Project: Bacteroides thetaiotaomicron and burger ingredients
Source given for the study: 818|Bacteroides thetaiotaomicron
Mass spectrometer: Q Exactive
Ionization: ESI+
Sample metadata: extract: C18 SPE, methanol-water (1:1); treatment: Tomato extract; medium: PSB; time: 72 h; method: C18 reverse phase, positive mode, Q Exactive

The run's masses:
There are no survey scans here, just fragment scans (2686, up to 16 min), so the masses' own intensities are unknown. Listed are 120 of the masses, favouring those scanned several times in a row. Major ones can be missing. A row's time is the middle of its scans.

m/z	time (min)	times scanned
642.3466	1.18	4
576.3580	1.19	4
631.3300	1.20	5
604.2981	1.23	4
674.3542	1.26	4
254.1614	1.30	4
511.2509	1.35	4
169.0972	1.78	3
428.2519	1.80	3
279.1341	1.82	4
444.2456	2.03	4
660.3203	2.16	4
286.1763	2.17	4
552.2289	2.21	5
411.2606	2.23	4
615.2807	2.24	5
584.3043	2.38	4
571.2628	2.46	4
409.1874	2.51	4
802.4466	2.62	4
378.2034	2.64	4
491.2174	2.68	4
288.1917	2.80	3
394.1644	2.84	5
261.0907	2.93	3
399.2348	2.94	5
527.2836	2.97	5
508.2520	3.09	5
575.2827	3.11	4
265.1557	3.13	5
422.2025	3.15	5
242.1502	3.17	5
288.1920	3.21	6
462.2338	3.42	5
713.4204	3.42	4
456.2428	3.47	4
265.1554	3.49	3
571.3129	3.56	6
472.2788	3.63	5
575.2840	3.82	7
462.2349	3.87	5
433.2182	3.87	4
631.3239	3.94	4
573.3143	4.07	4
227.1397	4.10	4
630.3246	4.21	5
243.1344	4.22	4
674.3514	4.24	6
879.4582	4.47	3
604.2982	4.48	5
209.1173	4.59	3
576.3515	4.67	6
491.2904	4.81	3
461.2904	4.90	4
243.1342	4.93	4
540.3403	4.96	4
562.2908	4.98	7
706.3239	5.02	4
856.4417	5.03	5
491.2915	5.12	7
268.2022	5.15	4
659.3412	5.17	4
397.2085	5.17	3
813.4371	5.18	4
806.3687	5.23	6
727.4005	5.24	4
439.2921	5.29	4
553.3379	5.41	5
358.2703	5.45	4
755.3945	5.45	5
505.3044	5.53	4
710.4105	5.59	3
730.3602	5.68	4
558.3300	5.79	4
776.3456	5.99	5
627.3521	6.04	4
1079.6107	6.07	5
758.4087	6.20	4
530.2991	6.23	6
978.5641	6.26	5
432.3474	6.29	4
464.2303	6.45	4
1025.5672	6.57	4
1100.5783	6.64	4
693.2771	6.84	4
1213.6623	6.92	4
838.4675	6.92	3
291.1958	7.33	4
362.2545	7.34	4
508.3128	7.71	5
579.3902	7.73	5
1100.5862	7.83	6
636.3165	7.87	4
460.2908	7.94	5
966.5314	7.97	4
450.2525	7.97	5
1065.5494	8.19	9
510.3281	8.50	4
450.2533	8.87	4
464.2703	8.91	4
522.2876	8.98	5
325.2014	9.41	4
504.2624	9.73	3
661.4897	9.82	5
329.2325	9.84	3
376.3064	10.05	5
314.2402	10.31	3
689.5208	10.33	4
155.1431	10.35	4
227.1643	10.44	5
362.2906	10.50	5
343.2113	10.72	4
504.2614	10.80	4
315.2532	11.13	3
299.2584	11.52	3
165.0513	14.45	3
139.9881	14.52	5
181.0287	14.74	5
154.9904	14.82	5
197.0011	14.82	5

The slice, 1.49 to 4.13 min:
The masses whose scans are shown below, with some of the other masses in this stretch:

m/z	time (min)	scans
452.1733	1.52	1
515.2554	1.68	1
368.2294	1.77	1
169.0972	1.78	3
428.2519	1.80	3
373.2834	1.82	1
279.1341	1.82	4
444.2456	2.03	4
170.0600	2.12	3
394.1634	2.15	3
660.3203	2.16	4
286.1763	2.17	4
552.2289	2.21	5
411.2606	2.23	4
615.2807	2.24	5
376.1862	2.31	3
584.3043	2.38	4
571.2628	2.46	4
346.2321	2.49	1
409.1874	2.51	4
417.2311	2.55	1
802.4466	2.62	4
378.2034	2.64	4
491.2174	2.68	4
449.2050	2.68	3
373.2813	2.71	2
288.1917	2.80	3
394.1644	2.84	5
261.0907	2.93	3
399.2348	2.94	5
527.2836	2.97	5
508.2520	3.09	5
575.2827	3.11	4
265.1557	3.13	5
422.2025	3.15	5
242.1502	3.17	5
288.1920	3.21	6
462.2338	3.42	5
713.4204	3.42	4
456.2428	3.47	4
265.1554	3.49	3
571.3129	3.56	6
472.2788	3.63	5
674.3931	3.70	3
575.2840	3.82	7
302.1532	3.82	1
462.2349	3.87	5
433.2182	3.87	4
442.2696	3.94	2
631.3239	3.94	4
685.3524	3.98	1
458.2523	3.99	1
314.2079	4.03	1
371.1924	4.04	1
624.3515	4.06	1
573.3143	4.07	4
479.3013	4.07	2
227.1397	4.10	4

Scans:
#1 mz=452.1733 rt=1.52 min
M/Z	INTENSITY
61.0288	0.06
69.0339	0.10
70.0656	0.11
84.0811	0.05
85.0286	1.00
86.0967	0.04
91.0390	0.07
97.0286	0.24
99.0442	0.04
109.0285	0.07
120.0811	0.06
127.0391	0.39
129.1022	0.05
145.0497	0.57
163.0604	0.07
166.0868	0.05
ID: Small ions: 163.0604 C6H11O5+, 145.0497 C6H9O4+, 127.0391 C6H7O3+, 120.0811 C8H10N+, 109.0285 C6H5O2+, 97.0286 C5H5O2+, 91.0390 C3H7O3+, 85.0286 C4H5O2+, 84.0811 C5H10N+, 70.0656 C4H8N+, 69.0339 C4H5O+, 61.0288 C2H5O2+. Tentative formulas, best first: C22H30NO7S+, score 0.21.

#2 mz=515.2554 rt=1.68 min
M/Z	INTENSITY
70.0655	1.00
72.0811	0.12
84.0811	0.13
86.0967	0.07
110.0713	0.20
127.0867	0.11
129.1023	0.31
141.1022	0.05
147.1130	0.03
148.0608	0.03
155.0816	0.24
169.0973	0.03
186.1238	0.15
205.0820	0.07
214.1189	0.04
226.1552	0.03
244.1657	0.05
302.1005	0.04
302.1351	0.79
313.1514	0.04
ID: Small ions: 155.0816 C7H11N2O2+, 129.1023 C6H13N2O+, 127.0867 C6H11N2O+, 110.0713 C5H8N3+, 86.0967 C5H12N+, 84.0811 C5H10N+, 72.0811 C4H10N+, 70.0655 C4H8N+. Commonly read as 110.0713 (histidine immonium), 70.0655 (proline immonium), though other structures fit.

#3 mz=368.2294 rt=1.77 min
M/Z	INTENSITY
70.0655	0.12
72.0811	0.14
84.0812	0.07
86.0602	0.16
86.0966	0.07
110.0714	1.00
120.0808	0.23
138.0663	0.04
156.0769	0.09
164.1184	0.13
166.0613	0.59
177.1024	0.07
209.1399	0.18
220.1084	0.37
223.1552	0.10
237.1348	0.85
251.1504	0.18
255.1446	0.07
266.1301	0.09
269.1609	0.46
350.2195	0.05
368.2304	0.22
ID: [M+H]+ of C17H29N5O4; a weak lead is CC(C)CC(NC(=O)C(Cc1cnc[nH]1)NC(=O)C(N)C(C)C)C(=O)O or something close to it. (p = 0.52). Class: Polypeptides.
Peaks: 368.2304 C17H30N5O4+ precursor | 350.2195 C17H28N5O3+ | 269.1609 C12H21N4O3+ | 255.1446 C11H19N4O3+ | 251.1504 C12H19N4O2+ | 237.1348 C11H17N4O2+ | 223.1552 C11H19N4O+ | 220.1084 C11H14N3O2+ | 209.1399 C10H17N4O+ | 177.1024 C10H13N2O+ | 166.0613 C7H8N3O2+ | 164.1184 C9H14N3+ | 156.0769 C6H10N3O2+ | 138.0663 C6H8N3O+ | 120.0808 C8H10N+ | 110.0714 C5H8N3+ | 86.0966 C5H12N+ | 86.0602 C4H8NO+ | 84.0812 C5H10N+ | 72.0811 C4H10N+ | 70.0655 C4H8N+
Ranked candidates for C17H29N5O4 [M+H]+: CCC(C)C(NC(=O)C(Cc1cnc[nH]1)NC(=O)C(N)C(C)C)C(=O)O: 0.12 | CC(C)CC(NC(=O)C(Cc1cnc[nH]1)NC(=O)C(N)C(C)C)C(=O)O: 0.12 | not listed: 0.76

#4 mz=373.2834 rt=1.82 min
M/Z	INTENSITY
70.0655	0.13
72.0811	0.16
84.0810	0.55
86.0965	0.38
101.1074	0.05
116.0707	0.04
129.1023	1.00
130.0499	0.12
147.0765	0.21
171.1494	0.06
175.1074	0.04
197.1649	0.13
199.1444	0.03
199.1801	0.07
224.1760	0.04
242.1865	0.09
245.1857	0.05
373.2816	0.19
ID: Ion C18H37N4O4+, likely [M+H]+ of C18H36N4O4; structure open. (p = 0.96). Class: Polypeptides.
Peaks: 373.2816 C18H37N4O4+ precursor | 245.1857 C12H25N2O3+ | 242.1865 C12H24N3O2+ | 199.1801 C11H23N2O+ | 197.1649 C11H21N2O+ | 171.1494 C9H19N2O+ | 147.0765 C5H11N2O3+ | 130.0499 C5H8NO3+ | 129.1023 C6H13N2O+ | 101.1074 C5H13N2+ | 86.0965 C5H12N+ | 84.0810 C5H10N+ | 72.0811 C4H10N+ | 70.0655 C4H8N+
Ranked candidates for C18H36N4O4 [M+H]+: Lys-Leu-Leu, CC(C)CC(NC(=O)C(CC(C)C)NC(=O)C(N)CCCCN)C(=O)O: 0.08 | Lys-Leu-Ile, CCC(C)C(NC(=O)C(CC(C)C)NC(=O)C(N)CCCCN)C(=O)O: 0.04 | Lys-Ile-Leu, CCC(C)C(NC(=O)C(N)CCCCN)C(=O)NC(CC(C)C)C(=O)O: 0.04 | Lys-Ile-Ile, CCC(C)C(NC(=O)C(NC(=O)C(N)CCCCN)C(C)CC)C(=O)O: 0.04 | not listed: 0.80

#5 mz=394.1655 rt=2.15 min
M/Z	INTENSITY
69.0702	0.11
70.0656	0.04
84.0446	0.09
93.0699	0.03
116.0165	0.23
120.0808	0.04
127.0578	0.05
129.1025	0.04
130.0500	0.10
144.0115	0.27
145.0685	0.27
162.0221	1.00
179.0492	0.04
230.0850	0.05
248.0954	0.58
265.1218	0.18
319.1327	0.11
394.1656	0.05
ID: [M+H]+ of C15H27N3O7S; a weak lead is NC(CCC(=O)NC(CSCCCCCO)C(=O)NCC(=O)O)C(=O)O or something close to it. (p = 0.52). Class: Carboxylic acids and derivatives.
Peaks: 394.1656 C15H28N3O7S+ precursor | 319.1327 C13H23N2O5S+ | 265.1218 C10H21N2O4S+ | 248.0954 C10H18NO4S+ | 230.0850 C10H16NO3S+ | 162.0221 C5H8NO3S+ | 145.0685 C7H13OS+ | 144.0115 C5H6NO2S+ | 130.0500 C5H8NO3+ | 127.0578 C7H11S+ | 116.0165 C4H6NOS+ | 84.0446 C4H6NO+ | 70.0656 C4H8N+ | 69.0702 C5H9+
Ranked candidates for C15H27N3O7S [M+H]+: NC(CCC(=O)NC(CSCCCCCO)C(=O)NCC(=O)O)C(=O)O: 0.16 | CC(C)(CCO)SCC(NC(=O)CCC(N)C(=O)O)C(=O)NCC(=O)O: 0.08 | CCCC(O)CSCC(NC(=O)CCC(N)C(=O)O)C(=O)NCC(=O)O: 0.04 | not listed: 0.72

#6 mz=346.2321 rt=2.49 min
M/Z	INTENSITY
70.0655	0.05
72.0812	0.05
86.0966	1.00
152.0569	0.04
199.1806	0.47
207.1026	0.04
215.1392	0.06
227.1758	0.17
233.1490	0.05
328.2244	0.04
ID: [M+H]+ of C16H31N3O5; a weak lead is Leu-Leu-Thr, CC(C)CC(N)C(=O)NC(CC(C)C)C(=O)NC(C(=O)O)C(C)O or something close to it. (p = 0.50). Class: Polypeptides.
Peaks: 328.2244 C16H30N3O4+ | 233.1490 C10H21N2O4+ | 227.1758 C12H23N2O2+ | 215.1392 C10H19N2O3+ | 199.1806 C11H23N2O+ | 86.0966 C5H12N+ | 72.0812 C4H10N+ | 70.0655 C4H8N+

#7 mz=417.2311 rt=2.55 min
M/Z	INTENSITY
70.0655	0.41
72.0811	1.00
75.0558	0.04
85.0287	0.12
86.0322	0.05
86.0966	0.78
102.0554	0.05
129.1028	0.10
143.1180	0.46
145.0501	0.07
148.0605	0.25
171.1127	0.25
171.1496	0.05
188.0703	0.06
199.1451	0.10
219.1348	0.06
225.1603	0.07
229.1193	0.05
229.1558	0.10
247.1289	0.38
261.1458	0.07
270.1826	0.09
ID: Small ions: 171.1496 C9H19N2O+, 171.1127 C8H15N2O2+, 148.0605 C5H10NO4+, 143.1180 C7H15N2O+, 129.1028 C6H13N2O+, 102.0554 C4H8NO2+, 86.0966 C5H12N+, 85.0287 C4H5O2+, 72.0811 C4H10N+, 70.0655 C4H8N+. Commonly read as 86.0966 (leucine or isoleucine immonium), 70.0655 (proline immonium), though other structures fit.

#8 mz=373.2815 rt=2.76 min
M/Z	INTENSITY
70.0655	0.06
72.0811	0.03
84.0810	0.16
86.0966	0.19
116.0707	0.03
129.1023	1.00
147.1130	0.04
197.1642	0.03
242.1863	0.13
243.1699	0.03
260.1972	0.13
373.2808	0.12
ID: [M+H]+ of C18H36N4O4; a weak lead is Lys-Ile-Leu, CCC(C)C(NC(=O)C(N)CCCCN)C(=O)NC(CC(C)C)C(=O)O or something close to it. (p = 0.52). Class: Polypeptides.
Peaks: 373.2808 C18H37N4O4+ precursor | 260.1972 C12H26N3O3+ | 242.1863 C12H24N3O2+ | 129.1023 C6H13N2O+ | 86.0966 C5H12N+ | 84.0810 C5H10N+ | 70.0655 C4H8N+

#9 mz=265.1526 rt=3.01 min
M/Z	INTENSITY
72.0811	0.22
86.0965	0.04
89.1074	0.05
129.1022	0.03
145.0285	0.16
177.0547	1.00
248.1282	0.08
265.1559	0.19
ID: Best ion formula, uncertain: C12H22N2NaO3+. Another ion of the same compound would help confirm this. Much of the strong signal is not assigned to this ion.

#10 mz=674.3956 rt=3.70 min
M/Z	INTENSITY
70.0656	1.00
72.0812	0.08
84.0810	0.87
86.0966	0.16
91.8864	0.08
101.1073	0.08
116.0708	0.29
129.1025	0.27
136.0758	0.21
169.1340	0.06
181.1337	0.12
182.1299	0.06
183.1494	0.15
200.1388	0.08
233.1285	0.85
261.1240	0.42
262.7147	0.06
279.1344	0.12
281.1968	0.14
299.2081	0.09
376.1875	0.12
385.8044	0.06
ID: Small ions: 169.1340 C9H17N2O+, 136.0758 C8H10NO+, 129.1025 C6H13N2O+, 116.0708 C5H10NO2+, 101.1073 C5H13N2+, 86.0966 C5H12N+, 84.0810 C5H10N+, 72.0812 C4H10N+, 70.0656 C4H8N+. Commonly read as 136.0758 (tyrosine immonium), 86.0966 (leucine or isoleucine immonium), 84.0810 (lysine or pipecolate immonium), though other structures fit.

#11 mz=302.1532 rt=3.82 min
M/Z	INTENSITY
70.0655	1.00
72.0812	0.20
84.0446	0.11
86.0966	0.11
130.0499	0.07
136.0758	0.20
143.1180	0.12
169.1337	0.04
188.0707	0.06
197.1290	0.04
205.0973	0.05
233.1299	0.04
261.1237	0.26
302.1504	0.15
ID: Small ions: 143.1180 C7H15N2O+, 136.0758 C8H10NO+, 130.0499 C5H8NO3+, 86.0966 C5H12N+, 84.0446 C4H6NO+, 72.0812 C4H10N+, 70.0655 C4H8N+. Commonly read as 136.0758 (tyrosine immonium), 70.0655 (proline immonium), though other structures fit. Tentative formulas, best first: C13H24N3O3S+, score 0.34.

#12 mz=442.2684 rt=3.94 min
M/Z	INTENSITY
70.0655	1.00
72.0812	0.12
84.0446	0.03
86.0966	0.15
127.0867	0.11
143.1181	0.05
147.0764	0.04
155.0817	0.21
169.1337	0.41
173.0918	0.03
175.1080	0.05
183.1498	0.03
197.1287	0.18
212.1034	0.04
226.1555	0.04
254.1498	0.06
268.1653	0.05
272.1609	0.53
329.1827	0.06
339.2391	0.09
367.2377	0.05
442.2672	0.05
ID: [M+H]+ of C20H35N5O6; a weak lead is CCC(C)C(N)C(=O)N1CCCC1C(=O)NCC(=O)NC(C(=O)NCC(=O)O)C(C)C or something close to it. (p = 0.51). Class: Polypeptides.
Peaks: 442.2672 C20H36N5O6+ precursor | 339.2391 C17H31N4O3+ | 329.1827 C14H25N4O5+ | 272.1609 C12H22N3O4+ | 268.1653 C13H22N3O3+ | 254.1498 C12H20N3O3+ | 226.1555 C11H20N3O2+ | 212.1034 C9H14N3O3+ | 197.1287 C10H17N2O2+ | 175.1080 C7H15N2O3+ | 169.1337 C9H17N2O+ | 155.0817 C7H11N2O2+ | 147.0764 C5H11N2O3+ | 143.1181 C7H15N2O+ | 127.0867 C6H11N2O+ | 86.0966 C5H12N+ | 72.0812 C4H10N+ | 70.0655 C4H8N+

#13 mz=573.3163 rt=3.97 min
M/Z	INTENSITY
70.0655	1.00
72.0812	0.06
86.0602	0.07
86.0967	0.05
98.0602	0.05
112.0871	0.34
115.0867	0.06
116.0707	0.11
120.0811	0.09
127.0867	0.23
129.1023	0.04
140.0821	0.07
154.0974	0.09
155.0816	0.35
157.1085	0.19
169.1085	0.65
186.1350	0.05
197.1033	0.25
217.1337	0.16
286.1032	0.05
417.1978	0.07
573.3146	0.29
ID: [M+H]+ of C27H40N8O6; a weak lead is NC(N)=NCCCC(N)C(=O)NCC(=O)N1CCCC1C(=O)NC(Cc1ccccc1)C(=O)N1CCCC1C(=O)O or something close to it. (p = 0.52).
Peaks: 573.3146 C27H41N8O6+ precursor | 286.1032 C11H16N3O6+ | 217.1337 C13H17N2O+ | 197.1033 C8H13N4O2+ | 186.1350 C7H16N5O+ | 169.1085 C7H13N4O+ | 157.1085 C6H13N4O+ | 155.0816 C7H11N2O2+ | 154.0974 C7H12N3O+ | 140.0821 C6H10N3O+ | 129.1023 C6H13N2O+ | 127.0867 C6H11N2O+ | 120.0811 C8H10N+ | 116.0707 C5H10NO2+ | 115.0867 C5H11N2O+ | 112.0871 C5H10N3+ | 98.0602 C5H8NO+ | 86.0967 C5H12N+ | 86.0602 C4H8NO+ | 72.0812 C4H10N+ | 70.0655 C4H8N+
Ranked candidates for C27H40N8O6 [M+H]+: NC(N)=NCCCC(N)C(=O)NCC(=O)N1CCCC1C(=O)NC(Cc1ccccc1)C(=O)N1CCCC1C(=O)O: 0.42 | not listed: 0.58

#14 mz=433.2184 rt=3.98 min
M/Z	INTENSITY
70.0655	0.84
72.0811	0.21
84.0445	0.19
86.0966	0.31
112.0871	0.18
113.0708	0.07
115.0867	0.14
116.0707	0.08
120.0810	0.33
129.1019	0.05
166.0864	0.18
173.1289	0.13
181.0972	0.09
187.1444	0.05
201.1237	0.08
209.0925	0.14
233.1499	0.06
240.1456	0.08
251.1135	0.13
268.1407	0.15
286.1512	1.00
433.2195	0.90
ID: Ion C20H29N6O5+, likely [M+H]+ of C20H28N6O5; structure open. (p = 0.85).
Peaks: 433.2195 C20H29N6O5+ precursor | 286.1512 C11H20N5O4+ | 268.1407 C11H18N5O3+ | 251.1135 C11H15N4O3+ | 240.1456 C10H18N5O2+ | 233.1499 C10H21N2O4+ | 209.0925 C10H13N2O3+ | 201.1237 C9H17N2O3+ | 187.1444 C9H19N2O2+ | 181.0972 C9H13N2O2+ | 173.1289 C8H17N2O2+ | 166.0864 C9H12NO2+ | 129.1019 C6H13N2O+ | 120.0810 C8H10N+ | 116.0707 C5H10NO2+ | 115.0867 C5H11N2O+ | 113.0708 C5H9N2O+ | 112.0871 C5H10N3+ | 86.0966 C5H12N+ | 84.0445 C4H6NO+ | 72.0811 C4H10N+ | 70.0655 C4H8N+
Ranked candidates: N=C(N)NCCCC(NC(=O)C1CCC(=O)N1)C(=O)NC(Cc1ccccc1)C(=O)O as [M+H]+ (in silico): 0.16 | Glu-Arg-Phe, NC(N)=NCCCC(NC(=O)C(N)CCC(=O)O)C(=O)NC(Cc1ccccc1)C(=O)O as [M+H-H2O]+: 0.05 | not listed: 0.79

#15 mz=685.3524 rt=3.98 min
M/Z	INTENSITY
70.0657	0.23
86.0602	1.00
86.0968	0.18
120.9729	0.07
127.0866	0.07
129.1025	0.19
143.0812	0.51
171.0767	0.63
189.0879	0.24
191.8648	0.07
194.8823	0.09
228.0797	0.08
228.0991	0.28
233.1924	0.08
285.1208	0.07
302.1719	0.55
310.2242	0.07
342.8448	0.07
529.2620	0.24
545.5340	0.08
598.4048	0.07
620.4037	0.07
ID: Small ions: 171.0767 C7H11N2O3+, 143.0812 C6H11N2O2+, 129.1025 C6H13N2O+, 127.0866 C6H11N2O+, 86.0968 C5H12N+, 86.0602 C4H8NO+, 70.0657 C4H8N+. Commonly read as 86.0968 (leucine or isoleucine immonium), 70.0657 (proline immonium), though other structures fit.

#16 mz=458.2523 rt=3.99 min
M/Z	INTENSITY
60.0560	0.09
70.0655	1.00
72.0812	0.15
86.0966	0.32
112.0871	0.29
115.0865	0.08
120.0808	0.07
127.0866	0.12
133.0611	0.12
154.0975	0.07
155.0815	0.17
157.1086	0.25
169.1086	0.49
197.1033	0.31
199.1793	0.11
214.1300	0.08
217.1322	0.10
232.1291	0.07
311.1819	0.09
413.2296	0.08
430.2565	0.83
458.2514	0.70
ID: Ion C22H32N7O4+, likely [M+H]+ of C22H31N7O4; structure open. (p = 0.75).
Peaks: 458.2514 C22H32N7O4+ precursor | 430.2565 C21H32N7O3+ | 413.2296 C21H29N6O3+ | 311.1819 C13H23N6O3+ | 232.1291 C9H18N3O4+ | 214.1300 C8H16N5O2+ | 197.1033 C8H13N4O2+ | 169.1086 C7H13N4O+ | 157.1086 C6H13N4O+ | 155.0815 C7H11N2O2+ | 154.0975 C7H12N3O+ | 133.0611 C4H9N2O3+ | 127.0866 C6H11N2O+ | 120.0808 C8H10N+ | 115.0865 C5H11N2O+ | 112.0871 C5H10N3+ | 86.0966 C5H12N+ | 72.0812 C4H10N+ | 70.0655 C4H8N+
Ranked candidates for C22H31N7O4 [M+H]+: N=C(N)NCCCC1NC(=O)CNC(=O)C2CCCN2C(=O)C(Cc2ccccc2)NC1=O (in silico): 0.10 | N=C(N)NCCCC1NC(=O)C(Cc2ccccc2)NC(=O)C2CCCN2C(=O)CNC1=O (in silico): 0.03 | not listed: 0.87

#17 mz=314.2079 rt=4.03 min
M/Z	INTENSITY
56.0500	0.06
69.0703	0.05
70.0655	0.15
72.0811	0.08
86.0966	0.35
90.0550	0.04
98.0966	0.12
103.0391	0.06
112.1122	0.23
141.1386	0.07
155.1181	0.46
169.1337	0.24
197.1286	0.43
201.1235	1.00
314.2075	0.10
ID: Ion C15H28N3O4+, likely [M+H]+ of C15H27N3O4; structure open. (p = 0.78). Class: Carboxylic acids and derivatives.
Peaks: 314.2075 C15H28N3O4+ precursor | 201.1235 C9H17N2O3+ | 197.1286 C10H17N2O2+ | 169.1337 C9H17N2O+ | 155.1181 C8H15N2O+ | 141.1386 C8H17N2+ | 112.1122 C7H14N+ | 103.0391 C4H7O3+ | 98.0966 C6H12N+ | 90.0550 C3H8NO2+ | 86.0966 C5H12N+ | 72.0811 C4H10N+ | 70.0655 C4H8N+ | 69.0703 C5H9+ | 56.0500 C3H6N+

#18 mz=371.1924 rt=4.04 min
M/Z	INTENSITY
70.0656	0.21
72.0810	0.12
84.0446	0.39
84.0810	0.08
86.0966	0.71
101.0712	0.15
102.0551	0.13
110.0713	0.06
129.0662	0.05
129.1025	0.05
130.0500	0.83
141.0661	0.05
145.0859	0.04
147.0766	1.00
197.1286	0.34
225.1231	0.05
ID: Ion C16H27N4O6+, likely [M+H]+ of C16H26N4O6; structure open. (p = 0.80). Class: Carboxylic acids and derivatives.
Peaks: 225.1231 C11H17N2O3+ | 197.1286 C10H17N2O2+ | 147.0766 C5H11N2O3+ | 145.0859 C7H13O3+ | 141.0661 C6H9N2O2+ | 130.0500 C5H8NO3+ | 129.1025 C6H13N2O+ | 129.0662 C5H9N2O2+ | 110.0713 C5H8N3+ | 102.0551 C4H8NO2+ | 101.0712 C4H9N2O+ | 86.0966 C5H12N+ | 84.0810 C5H10N+ | 84.0446 C4H6NO+ | 72.0810 C4H10N+ | 70.0656 C4H8N+
Ranked candidates for C16H26N4O6 [M+H]+: CC(C)CC(NC(=O)C1CCC(=O)N1)C(=O)NC(CCC(N)=O)C(=O)O (in silico): 0.07 | CCC(C)C(NC(=O)C1CCC(=O)N1)C(=O)NC(CCC(N)=O)C(=O)O (in silico): 0.05 | not listed: 0.88

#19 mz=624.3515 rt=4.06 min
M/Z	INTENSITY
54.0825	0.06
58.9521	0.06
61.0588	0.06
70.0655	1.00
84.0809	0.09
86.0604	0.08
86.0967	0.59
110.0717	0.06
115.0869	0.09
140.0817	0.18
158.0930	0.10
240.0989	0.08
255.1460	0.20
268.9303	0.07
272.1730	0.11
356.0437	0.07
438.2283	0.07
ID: [2M+NH4]+ of C16H21N3O3; a weak lead is tryptophylvaline, CC(C)C(NC(=O)C(N)Cc1c[nH]c2ccccc12)C(=O)O or something close to it. Another ion of the same compound would help confirm this. (p = 0.56).
Peaks: 438.2283 C26H32NO5+ | 255.1460 C11H19N4O3+ | 158.0930 C6H12N3O2+ | 140.0817 C6H10N3O+ | 115.0869 C5H11N2O+ | 110.0717 C5H8N3+ | 86.0967 C5H12N+ | 86.0604 C4H8NO+ | 84.0809 C5H10N+ | 70.0655 C4H8N+

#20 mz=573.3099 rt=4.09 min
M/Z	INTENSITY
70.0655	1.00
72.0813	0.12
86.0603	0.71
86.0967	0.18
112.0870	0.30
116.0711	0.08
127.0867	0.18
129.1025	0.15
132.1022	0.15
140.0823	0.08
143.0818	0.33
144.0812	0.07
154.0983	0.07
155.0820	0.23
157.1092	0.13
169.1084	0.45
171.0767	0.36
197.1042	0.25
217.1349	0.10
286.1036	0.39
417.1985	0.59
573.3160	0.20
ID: Small ions: 171.0767 C7H11N2O3+, 169.1084 C7H13N4O+, 155.0820 C7H11N2O2+, 144.0812 C10H10N+, 143.0818 C6H11N2O2+, 132.1022 C6H14NO2+, 129.1025 C6H13N2O+, 127.0867 C6H11N2O+, 116.0711 C5H10NO2+, 112.0870 C5H10N3+, 86.0967 C5H12N+, 86.0603 C4H8NO+, 72.0813 C4H10N+, 70.0655 C4H8N+. Commonly read as 86.0967 (leucine or isoleucine immonium), 70.0655 (proline immonium), though other structures fit. Tentative formulas, best first: C21H45N6O12+, score 0.23.

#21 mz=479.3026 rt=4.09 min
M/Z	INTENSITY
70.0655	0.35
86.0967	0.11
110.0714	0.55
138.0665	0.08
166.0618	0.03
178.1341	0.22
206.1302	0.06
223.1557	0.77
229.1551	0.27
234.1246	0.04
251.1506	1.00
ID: Small ions: 138.0665 C6H8N3O+, 110.0714 C5H8N3+, 86.0967 C5H12N+, 70.0655 C4H8N+. Commonly read as 110.0714 (histidine immonium), 70.0655 (proline immonium), though other structures fit. Tentative formulas, best first: C28H39N4O3+, score 0.12.

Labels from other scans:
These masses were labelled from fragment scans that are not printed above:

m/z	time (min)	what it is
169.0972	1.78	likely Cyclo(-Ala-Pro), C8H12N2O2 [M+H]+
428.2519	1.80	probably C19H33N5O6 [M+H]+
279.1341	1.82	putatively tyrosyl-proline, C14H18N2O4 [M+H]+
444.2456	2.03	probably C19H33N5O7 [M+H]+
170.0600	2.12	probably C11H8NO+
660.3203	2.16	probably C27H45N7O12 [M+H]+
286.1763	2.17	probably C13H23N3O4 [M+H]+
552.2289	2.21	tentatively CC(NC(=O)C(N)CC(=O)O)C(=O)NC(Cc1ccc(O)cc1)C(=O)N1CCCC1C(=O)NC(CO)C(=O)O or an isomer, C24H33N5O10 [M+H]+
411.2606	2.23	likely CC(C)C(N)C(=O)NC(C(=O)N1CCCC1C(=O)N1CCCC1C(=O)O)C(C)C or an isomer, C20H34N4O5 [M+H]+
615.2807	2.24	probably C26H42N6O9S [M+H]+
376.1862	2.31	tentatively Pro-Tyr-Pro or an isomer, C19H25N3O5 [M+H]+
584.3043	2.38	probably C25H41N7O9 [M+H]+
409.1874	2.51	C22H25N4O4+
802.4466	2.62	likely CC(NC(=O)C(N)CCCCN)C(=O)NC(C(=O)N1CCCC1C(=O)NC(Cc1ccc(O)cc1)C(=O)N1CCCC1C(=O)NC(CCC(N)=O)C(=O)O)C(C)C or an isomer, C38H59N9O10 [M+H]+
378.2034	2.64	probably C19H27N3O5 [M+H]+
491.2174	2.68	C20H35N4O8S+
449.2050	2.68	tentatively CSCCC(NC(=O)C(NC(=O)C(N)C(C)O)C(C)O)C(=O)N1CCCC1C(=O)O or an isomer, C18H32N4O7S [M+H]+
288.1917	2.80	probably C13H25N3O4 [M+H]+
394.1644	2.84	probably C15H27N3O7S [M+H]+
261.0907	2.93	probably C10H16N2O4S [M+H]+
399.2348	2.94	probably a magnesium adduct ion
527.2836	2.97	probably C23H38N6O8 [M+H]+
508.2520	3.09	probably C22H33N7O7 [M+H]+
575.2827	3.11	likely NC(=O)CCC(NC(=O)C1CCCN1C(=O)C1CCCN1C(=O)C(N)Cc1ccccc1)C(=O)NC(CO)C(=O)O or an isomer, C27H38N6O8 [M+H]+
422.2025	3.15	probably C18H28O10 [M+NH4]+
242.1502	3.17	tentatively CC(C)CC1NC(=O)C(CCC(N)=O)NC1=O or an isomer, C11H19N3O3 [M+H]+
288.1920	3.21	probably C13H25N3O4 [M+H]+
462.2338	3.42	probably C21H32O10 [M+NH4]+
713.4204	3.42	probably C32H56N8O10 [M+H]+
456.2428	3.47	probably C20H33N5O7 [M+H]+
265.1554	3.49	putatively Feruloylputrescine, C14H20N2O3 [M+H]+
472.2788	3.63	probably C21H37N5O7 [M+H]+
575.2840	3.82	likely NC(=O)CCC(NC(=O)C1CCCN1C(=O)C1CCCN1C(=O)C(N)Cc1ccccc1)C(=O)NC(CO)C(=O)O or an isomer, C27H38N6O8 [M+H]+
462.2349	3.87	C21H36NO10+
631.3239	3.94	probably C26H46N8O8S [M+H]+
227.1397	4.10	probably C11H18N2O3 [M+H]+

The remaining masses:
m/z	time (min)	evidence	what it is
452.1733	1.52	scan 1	not assigned
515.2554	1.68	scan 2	not assigned
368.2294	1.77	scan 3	tentatively CC(C)CC(NC(=O)C(Cc1cnc[nH]1)NC(=O)C(N)C(C)C)C(=O)O or an isomer, C17H29N5O4 [M+H]+
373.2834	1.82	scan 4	probably C18H36N4O4 [M+H]+
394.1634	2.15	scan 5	tentatively NC(CCC(=O)NC(CSCCCCCO)C(=O)NCC(=O)O)C(=O)O or an isomer, C15H27N3O7S [M+H]+
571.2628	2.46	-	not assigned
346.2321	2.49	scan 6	tentatively Leu-Leu-Thr or an isomer, C16H31N3O5 [M+H]+
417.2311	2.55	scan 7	not assigned
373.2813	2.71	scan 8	tentatively Lys-Ile-Leu or an isomer, C18H36N4O4 [M+H]+
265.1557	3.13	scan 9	tentatively C12H22N2NaO3+ (the spectrum may be mixed)
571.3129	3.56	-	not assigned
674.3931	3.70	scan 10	not assigned
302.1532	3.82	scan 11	not assigned
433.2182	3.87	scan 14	probably C20H28N6O5 [M+H]+
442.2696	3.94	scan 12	tentatively CCC(C)C(N)C(=O)N1CCCC1C(=O)NCC(=O)NC(C(=O)NCC(=O)O)C(C)C or an isomer, C20H35N5O6 [M+H]+
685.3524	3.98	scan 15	not assigned
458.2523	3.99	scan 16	probably C22H31N7O4 [M+H]+
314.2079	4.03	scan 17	probably C15H27N3O4 [M+H]+
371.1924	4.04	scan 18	probably C16H26N4O6 [M+H]+
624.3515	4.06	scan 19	tentatively tryptophylvaline or an isomer, C16H21N3O3 [2M+NH4]+
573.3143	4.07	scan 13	tentatively NC(N)=NCCCC(N)C(=O)NCC(=O)N1CCCC1C(=O)NC(Cc1ccccc1)C(=O)N1CCCC1C(=O)O or an isomer, C27H40N8O6 [M+H]+
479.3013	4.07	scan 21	not assigned